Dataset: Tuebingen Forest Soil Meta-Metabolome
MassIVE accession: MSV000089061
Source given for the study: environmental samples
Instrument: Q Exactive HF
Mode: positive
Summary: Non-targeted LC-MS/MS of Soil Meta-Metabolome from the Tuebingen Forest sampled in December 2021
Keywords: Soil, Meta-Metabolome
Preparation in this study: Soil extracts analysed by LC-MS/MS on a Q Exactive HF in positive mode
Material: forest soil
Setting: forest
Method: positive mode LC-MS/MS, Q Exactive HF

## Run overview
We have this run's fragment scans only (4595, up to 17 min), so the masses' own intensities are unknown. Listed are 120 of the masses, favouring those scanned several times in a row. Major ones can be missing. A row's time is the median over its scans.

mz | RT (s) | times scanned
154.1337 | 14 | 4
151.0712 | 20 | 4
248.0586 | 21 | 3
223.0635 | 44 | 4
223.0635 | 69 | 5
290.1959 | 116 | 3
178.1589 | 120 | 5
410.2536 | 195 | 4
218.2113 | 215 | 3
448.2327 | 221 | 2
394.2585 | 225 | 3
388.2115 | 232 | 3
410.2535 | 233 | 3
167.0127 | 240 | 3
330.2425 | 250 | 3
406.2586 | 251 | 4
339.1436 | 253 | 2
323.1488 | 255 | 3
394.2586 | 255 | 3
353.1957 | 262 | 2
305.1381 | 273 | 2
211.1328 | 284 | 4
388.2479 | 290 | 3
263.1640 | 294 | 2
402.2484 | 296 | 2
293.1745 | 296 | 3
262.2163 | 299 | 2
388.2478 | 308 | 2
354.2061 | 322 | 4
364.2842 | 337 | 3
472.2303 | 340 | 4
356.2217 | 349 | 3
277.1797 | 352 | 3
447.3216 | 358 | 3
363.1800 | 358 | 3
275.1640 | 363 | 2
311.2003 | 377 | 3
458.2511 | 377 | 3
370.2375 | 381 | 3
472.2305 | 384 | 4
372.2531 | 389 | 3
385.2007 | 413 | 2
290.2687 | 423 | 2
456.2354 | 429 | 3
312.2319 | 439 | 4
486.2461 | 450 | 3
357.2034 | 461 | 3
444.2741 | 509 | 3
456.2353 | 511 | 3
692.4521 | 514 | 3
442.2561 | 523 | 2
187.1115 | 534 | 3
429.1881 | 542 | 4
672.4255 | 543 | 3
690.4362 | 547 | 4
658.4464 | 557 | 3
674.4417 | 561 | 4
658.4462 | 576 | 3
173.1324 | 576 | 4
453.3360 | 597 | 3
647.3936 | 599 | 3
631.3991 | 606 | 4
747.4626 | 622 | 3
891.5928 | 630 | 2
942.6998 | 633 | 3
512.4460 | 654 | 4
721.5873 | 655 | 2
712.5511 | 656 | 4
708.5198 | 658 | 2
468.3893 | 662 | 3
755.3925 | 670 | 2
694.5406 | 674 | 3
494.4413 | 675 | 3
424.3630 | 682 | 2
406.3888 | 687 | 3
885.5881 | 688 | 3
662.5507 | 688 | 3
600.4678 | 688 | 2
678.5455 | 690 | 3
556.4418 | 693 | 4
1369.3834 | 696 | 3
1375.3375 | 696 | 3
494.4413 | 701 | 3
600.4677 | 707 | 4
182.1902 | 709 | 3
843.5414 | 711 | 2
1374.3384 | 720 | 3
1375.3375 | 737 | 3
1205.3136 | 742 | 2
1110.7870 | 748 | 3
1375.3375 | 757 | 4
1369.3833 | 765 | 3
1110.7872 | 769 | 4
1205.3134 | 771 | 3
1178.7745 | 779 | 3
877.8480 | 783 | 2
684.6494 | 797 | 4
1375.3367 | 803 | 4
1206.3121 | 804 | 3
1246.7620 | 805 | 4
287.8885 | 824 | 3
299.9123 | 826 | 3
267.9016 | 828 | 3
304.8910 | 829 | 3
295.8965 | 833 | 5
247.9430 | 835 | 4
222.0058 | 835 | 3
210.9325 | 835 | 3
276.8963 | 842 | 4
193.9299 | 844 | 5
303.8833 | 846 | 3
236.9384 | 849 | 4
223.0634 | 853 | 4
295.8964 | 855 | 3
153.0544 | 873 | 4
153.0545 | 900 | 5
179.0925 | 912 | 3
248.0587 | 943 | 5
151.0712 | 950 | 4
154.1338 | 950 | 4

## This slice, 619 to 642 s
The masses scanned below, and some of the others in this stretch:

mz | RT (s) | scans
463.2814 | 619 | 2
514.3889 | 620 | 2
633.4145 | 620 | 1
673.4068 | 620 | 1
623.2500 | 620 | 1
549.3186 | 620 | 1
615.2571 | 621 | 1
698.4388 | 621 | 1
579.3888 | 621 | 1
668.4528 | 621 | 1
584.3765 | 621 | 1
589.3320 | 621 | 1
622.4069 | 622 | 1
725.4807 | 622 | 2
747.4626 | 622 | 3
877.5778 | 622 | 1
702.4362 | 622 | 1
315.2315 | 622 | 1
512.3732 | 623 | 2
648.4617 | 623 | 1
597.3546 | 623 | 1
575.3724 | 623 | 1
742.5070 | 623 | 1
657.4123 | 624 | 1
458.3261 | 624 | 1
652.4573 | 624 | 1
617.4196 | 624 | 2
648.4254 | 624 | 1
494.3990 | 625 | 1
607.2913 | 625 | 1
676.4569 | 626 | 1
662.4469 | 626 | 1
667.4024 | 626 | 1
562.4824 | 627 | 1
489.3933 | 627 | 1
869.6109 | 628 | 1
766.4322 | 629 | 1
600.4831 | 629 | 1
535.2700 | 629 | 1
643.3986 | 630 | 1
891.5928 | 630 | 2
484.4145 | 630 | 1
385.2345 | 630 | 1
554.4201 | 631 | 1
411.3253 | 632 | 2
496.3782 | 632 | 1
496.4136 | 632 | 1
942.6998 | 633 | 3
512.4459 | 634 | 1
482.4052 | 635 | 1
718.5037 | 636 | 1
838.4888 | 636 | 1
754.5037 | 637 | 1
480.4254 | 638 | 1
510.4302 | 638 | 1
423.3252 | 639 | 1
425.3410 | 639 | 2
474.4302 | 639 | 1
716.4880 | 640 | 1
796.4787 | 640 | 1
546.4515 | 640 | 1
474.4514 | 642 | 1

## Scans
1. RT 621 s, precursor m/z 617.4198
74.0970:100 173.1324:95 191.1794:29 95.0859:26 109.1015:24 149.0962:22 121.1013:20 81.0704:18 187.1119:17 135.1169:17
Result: Best ion formula, uncertain: C40H57O5+. Another ion of the same compound would help confirm this.
Peak formulas, by exact mass:
81.0704 C6H9+
95.0859 C7H11+
109.1015 C8H13+
149.0962 C10H13O+
187.1119 C13H15O+
191.1794 C14H23+

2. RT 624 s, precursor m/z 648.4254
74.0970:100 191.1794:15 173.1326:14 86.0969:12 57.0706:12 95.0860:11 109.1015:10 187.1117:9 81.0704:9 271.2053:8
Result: Ion formula C40H58NO6+; adduct and structure open.
Peak formulas, by exact mass:
57.0706 C4H9+
81.0704 C6H9+
95.0860 C7H11+
109.1015 C8H13+
187.1117 C13H15O+
191.1794 C14H23+
271.2053 C19H27O+

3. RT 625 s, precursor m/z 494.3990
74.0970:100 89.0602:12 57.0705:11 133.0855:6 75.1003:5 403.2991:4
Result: Best ion formula, uncertain: C33H52NO2+.
Peak formulas, by exact mass:
57.0705 C4H9+
74.0970 C4H12N+

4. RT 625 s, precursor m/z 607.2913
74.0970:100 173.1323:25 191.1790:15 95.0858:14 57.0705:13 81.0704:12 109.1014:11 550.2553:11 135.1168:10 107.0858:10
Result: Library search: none. Formula: undetermined. Low-mass fragments fit 109.1014 C8H13+, 107.0858 C8H11+, 95.0858 C7H11+.

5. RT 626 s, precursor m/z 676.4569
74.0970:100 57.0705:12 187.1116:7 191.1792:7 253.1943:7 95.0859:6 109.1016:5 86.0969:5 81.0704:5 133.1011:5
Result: Best ion formula, uncertain: C42H62NO6+. Another ion of the same compound would help confirm this.
Peak formulas, by exact mass:
57.0705 C4H9+
74.0970 C4H12N+
81.0704 C6H9+
86.0969 C5H12N+
95.0859 C7H11+
109.1016 C8H13+
187.1116 C13H15O+
191.1792 C14H23+
253.1943 C19H25+

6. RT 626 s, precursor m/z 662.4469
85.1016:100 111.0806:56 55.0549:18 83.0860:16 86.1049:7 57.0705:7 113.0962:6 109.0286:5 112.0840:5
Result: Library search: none. Candidate ion formulas, none certain: C34H64NO11+ 0.78. Under C34H64NO11+: peaks explained: 113.0962 C7H13O+, 111.0806 C7H11O+, 109.0286 C6H5O2+, 85.1016 C6H13+, 83.0860 C6H11+, 57.0705 C4H9+, 55.0549 C4H7+.

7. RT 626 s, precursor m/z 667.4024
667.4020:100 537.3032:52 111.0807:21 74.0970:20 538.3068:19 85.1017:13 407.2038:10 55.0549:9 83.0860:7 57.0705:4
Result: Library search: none. Formula: undetermined. Low-mass fragments fit 111.0807 C7H11O+, 85.1017 C6H13+, 83.0860 C6H11+.

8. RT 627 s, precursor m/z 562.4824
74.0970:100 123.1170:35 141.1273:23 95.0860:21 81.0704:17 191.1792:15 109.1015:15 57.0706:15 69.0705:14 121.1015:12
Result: Best ion formula, uncertain: C35H64NO4+.
Peak formulas, by exact mass:
57.0706 C4H9+
69.0705 C5H9+
81.0704 C6H9+
95.0860 C7H11+
109.1015 C8H13+
123.1170 C9H15+
141.1273 C9H17O+
191.1792 C14H23+

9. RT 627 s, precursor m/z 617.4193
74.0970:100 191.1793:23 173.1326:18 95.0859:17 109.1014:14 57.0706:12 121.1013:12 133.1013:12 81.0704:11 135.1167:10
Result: Best ion formula, uncertain: C40H57O5+. Another ion of the same compound would help confirm this.
Peak formulas, by exact mass:
57.0706 C4H9+
81.0704 C6H9+
95.0859 C7H11+
109.1014 C8H13+
191.1793 C14H23+

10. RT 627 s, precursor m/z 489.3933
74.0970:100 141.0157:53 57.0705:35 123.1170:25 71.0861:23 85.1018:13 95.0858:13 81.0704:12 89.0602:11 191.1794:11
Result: Ion formula C31H53O4+; adduct and structure open. A better scan would help confirm this. Much of the strong signal is not assigned to this ion.

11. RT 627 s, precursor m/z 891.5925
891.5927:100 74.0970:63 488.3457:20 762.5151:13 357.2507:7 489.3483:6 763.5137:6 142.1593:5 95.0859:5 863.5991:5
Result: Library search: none. Formula: undetermined. Low-mass fragments fit 142.1593 C9H20N+, 95.0859 C7H11+.

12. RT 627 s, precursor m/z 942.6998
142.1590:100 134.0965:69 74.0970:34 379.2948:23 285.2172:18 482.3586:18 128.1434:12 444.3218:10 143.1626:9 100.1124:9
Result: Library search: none. Formula: undetermined. Low-mass fragments fit 142.1590 C9H20N+, 134.0965 C9H12N+, 128.1434 C8H18N+, 100.1124 C6H14N+.

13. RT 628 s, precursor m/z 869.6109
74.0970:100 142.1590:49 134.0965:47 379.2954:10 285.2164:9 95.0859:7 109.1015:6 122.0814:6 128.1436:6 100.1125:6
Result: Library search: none. Formula: undetermined. Low-mass fragments fit 142.1590 C9H20N+, 134.0965 C9H12N+, 128.1436 C8H18N+, 122.0814 C4H12NO3+, 109.1015 C8H13+, 100.1125 C6H14N+, 95.0859 C7H11+.

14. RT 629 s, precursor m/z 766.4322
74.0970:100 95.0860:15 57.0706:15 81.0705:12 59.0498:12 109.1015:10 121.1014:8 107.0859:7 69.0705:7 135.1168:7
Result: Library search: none. Formula: undetermined. Low-mass fragments fit 109.1015 C8H13+, 107.0859 C8H11+, 95.0860 C7H11+.

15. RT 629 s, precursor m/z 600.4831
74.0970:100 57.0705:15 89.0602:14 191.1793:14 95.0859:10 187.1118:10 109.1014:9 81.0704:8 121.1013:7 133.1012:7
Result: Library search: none. Formula: undetermined. Low-mass fragments fit 109.1014 C8H13+, 95.0859 C7H11+, 89.0602 C4H9O2+, 81.0704 C6H9+.

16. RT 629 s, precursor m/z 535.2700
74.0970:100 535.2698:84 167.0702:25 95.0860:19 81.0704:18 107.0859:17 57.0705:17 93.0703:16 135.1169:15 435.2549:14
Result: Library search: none. Formula: undetermined. Low-mass fragments fit 107.0859 C8H11+, 95.0860 C7H11+, 93.0703 C7H9+, 81.0704 C6H9+.

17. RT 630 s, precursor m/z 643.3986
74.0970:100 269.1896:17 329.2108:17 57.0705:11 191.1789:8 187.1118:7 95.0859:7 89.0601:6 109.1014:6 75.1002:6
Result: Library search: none. Formula: undetermined. Low-mass fragments fit 109.1014 C8H13+, 95.0859 C7H11+, 89.0601 C4H9O2+.

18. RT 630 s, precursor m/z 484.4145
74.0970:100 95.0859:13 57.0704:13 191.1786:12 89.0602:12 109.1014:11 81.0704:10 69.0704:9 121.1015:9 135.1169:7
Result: Ion C32H54NO2+, likely [M+H]+ of C32H53NO2; structure open. A better scan would help confirm this.
Peak formulas, by exact mass:
57.0704 C4H9+
69.0704 C5H9+
74.0970 C4H12N+
81.0704 C6H9+
95.0859 C7H11+
109.1014 C8H13+
191.1786 C14H23+

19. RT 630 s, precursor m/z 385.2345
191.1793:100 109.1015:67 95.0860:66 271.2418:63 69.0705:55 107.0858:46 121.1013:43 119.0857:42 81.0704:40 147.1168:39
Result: Best ion formula, uncertain: C22H34NaO4+. A better scan would help confirm this.
Peak formulas, by exact mass:
69.0705 C5H9+
81.0704 C6H9+
95.0860 C7H11+
107.0858 C8H11+
109.1015 C8H13+
119.0857 C9H11+
191.1793 C14H23+ (loss of C8H11NaO4)
271.2418 C20H31+ (loss of C2H3NaO4)

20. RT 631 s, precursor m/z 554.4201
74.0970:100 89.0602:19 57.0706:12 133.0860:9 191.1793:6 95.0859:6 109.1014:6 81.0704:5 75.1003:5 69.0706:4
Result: Ion formula C35H56NO4+; adduct and structure open.
Peak formulas, by exact mass:
57.0706 C4H9+
69.0706 C5H9+
81.0704 C6H9+
95.0859 C7H11+
109.1014 C8H13+
191.1793 C14H23+

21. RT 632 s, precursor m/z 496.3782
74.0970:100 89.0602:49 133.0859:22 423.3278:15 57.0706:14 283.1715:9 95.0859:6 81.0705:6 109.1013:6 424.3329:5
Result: Ion formula C32H50NO3+; adduct and structure open.
Peak formulas, by exact mass:
57.0706 C4H9+
74.0970 C4H12N+
81.0705 C6H9+
95.0859 C7H11+
109.1013 C8H13+

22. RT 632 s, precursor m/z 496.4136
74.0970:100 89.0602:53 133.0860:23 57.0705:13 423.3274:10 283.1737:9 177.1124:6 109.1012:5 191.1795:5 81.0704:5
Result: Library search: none. Formula: undetermined. Low-mass fragments fit 109.1012 C8H13+, 89.0602 C4H9O2+.

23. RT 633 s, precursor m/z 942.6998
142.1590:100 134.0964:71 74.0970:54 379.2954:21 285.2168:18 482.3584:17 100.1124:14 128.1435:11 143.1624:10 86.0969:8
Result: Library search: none. Formula: undetermined. Low-mass fragments fit 142.1590 C9H20N+, 134.0964 C9H12N+, 128.1435 C8H18N+, 100.1124 C6H14N+, 86.0969 C5H12N+.

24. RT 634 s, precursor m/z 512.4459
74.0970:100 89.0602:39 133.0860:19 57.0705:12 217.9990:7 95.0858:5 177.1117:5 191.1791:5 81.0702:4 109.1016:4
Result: Best ion formula, uncertain: C34H58NO2+.
Peak formulas, by exact mass:
57.0705 C4H9+
81.0702 C6H9+
95.0858 C7H11+
109.1016 C8H13+
191.1791 C14H23+

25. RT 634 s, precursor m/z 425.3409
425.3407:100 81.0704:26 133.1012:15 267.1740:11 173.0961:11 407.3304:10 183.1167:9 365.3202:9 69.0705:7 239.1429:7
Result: Ion formula C29H45O2+; adduct and structure open.
Peak formulas, by exact mass:
69.0705 C5H9+
81.0704 C6H9+
173.0961 C12H13O+
183.1167 C14H15+
239.1429 C17H19O+ (loss of C12H26O)
267.1740 C19H23O+ (loss of C10H22O)
365.3202 C27H41+ (loss of C2H4O2)
407.3304 C29H43O+ (loss of H2O)
425.3407 precursor

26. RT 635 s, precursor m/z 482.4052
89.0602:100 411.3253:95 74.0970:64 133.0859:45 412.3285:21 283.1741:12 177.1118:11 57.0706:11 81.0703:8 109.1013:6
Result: Ion formula C25H56NO7+; adduct and structure open. A better scan would help confirm this.
Peak formulas, by exact mass:
57.0706 C4H9+
81.0703 C6H9+
109.1013 C8H13+

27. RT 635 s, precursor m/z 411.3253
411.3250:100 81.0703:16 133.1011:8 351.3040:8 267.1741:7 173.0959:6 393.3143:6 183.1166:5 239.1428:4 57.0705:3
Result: Ion formula C28H43O2+; adduct and structure open.
Peak formulas, by exact mass:
57.0705 C4H9+
81.0703 C6H9+
173.0959 C12H13O+
183.1166 C14H15+
239.1428 C17H19O+ (loss of C11H24O)
267.1741 C19H23O+ (loss of C9H20O)
351.3040 C26H39+ (loss of C2H4O2)
393.3143 C28H41O+ (loss of H2O)
411.3250 precursor

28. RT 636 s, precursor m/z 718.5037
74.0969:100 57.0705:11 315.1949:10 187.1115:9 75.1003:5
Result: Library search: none. Candidate ion formulas, none certain: C45H68NO6+ 0.46. Low-mass fragments fit 74.0969 C4H12N+.

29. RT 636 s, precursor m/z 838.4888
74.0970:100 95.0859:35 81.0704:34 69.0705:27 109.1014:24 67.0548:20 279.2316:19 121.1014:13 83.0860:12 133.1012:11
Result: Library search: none. Formula: undetermined. Low-mass fragments fit 109.1014 C8H13+, 95.0859 C7H11+, 83.0860 C6H11+, 81.0704 C6H9+.

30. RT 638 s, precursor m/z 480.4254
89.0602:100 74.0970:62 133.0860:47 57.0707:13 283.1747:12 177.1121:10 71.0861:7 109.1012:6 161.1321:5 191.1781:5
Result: Ion formula C26H58NO6+; adduct and structure open.
Peak formulas, by exact mass:
57.0707 C4H9+
71.0861 C5H11+
109.1012 C8H13+
161.1321 C12H17+

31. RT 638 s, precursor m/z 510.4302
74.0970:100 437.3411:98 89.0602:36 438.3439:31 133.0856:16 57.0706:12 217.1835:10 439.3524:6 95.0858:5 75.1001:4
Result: Best ion formula, uncertain: C34H56NO2+. Another ion of the same compound would help confirm this.
Peak formulas, by exact mass:
57.0706 C4H9+
74.0970 C4H12N+
95.0858 C7H11+
437.3411 C30H45O2+ (loss of C4H11N)

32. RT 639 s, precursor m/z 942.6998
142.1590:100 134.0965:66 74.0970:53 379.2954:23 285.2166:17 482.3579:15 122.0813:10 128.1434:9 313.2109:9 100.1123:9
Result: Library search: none. Formula: undetermined. Low-mass fragments fit 142.1590 C9H20N+, 134.0965 C9H12N+, 128.1434 C8H18N+, 122.0813 C4H12NO3+, 100.1123 C6H14N+.

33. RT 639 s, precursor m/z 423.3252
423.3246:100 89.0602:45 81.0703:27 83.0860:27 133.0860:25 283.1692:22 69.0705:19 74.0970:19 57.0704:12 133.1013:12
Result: Best ion formula, uncertain: C29H43O2+.
Peak formulas, by exact mass:
57.0704 C4H9+
69.0705 C5H9+
81.0703 C6H9+
83.0860 C6H11+
283.1692 C19H23O2+ (loss of C10H20)
423.3246 precursor

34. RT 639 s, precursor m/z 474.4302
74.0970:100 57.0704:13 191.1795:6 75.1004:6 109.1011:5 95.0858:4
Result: Best ion formula, uncertain: C31H56NO2+.
Peak formulas, by exact mass:
57.0704 C4H9+
74.0970 C4H12N+
95.0858 C7H11+
109.1011 C8H13+
191.1795 C14H23+

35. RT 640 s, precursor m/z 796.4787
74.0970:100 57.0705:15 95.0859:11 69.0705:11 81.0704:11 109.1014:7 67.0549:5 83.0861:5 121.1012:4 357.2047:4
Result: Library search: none. Formula: undetermined. Low-mass fragments fit 109.1014 C8H13+, 95.0859 C7H11+.

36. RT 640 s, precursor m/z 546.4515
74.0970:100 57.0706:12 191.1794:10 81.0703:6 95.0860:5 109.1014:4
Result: Ion formula C34H60NO4+; adduct and structure open.
Peak formulas, by exact mass:
57.0706 C4H9+
81.0703 C6H9+
95.0860 C7H11+
109.1014 C8H13+
191.1794 C14H23+

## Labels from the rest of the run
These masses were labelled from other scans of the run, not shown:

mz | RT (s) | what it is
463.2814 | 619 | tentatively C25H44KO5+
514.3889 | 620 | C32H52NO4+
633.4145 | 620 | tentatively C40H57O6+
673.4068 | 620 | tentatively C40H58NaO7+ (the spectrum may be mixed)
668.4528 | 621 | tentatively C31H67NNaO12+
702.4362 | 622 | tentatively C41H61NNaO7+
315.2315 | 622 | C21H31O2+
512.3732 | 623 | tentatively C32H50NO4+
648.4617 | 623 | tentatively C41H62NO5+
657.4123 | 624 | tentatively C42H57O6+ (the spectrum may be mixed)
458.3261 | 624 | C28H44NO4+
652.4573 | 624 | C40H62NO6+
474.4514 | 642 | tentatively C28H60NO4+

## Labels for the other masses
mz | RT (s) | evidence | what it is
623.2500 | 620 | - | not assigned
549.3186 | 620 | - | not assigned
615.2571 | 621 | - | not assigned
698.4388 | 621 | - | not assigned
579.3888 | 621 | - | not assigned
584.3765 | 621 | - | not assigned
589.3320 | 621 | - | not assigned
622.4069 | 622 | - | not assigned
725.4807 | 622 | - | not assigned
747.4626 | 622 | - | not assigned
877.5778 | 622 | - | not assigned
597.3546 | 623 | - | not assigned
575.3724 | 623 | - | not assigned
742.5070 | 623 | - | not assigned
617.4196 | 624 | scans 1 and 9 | tentatively C40H57O5+
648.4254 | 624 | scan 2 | C40H58NO6+
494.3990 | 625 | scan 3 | tentatively C33H52NO2+
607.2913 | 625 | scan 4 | not assigned
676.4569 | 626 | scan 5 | tentatively C42H62NO6+
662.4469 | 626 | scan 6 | not assigned
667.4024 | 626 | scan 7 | not assigned
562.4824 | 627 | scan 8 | tentatively C35H64NO4+
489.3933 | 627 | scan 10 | probably C31H53O4+ (the spectrum may be mixed)
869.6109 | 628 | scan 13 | not assigned
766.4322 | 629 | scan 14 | not assigned
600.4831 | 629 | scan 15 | not assigned
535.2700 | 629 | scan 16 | not assigned
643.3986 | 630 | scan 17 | not assigned
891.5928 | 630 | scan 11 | not assigned
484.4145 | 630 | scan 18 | probably C32H53NO2 [M+H]+
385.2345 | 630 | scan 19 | tentatively C22H34NaO4+
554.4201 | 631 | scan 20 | C35H56NO4+
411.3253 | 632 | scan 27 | C28H43O2+
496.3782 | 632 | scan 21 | C32H50NO3+
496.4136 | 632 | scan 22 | not assigned
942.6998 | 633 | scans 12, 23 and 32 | not assigned
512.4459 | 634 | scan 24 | tentatively C34H58NO2+
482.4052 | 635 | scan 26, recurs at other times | probably C25H56NO7+ (perhaps background, or a peak's tail)
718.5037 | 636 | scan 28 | not assigned
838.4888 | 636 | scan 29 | not assigned
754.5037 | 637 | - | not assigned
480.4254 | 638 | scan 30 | C26H58NO6+
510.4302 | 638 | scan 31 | tentatively C34H56NO2+
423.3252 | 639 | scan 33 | tentatively C29H43O2+
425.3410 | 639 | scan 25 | C29H45O2+
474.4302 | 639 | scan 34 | tentatively C31H56NO2+
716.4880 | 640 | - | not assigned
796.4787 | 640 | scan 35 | not assigned
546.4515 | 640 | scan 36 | C34H60NO4+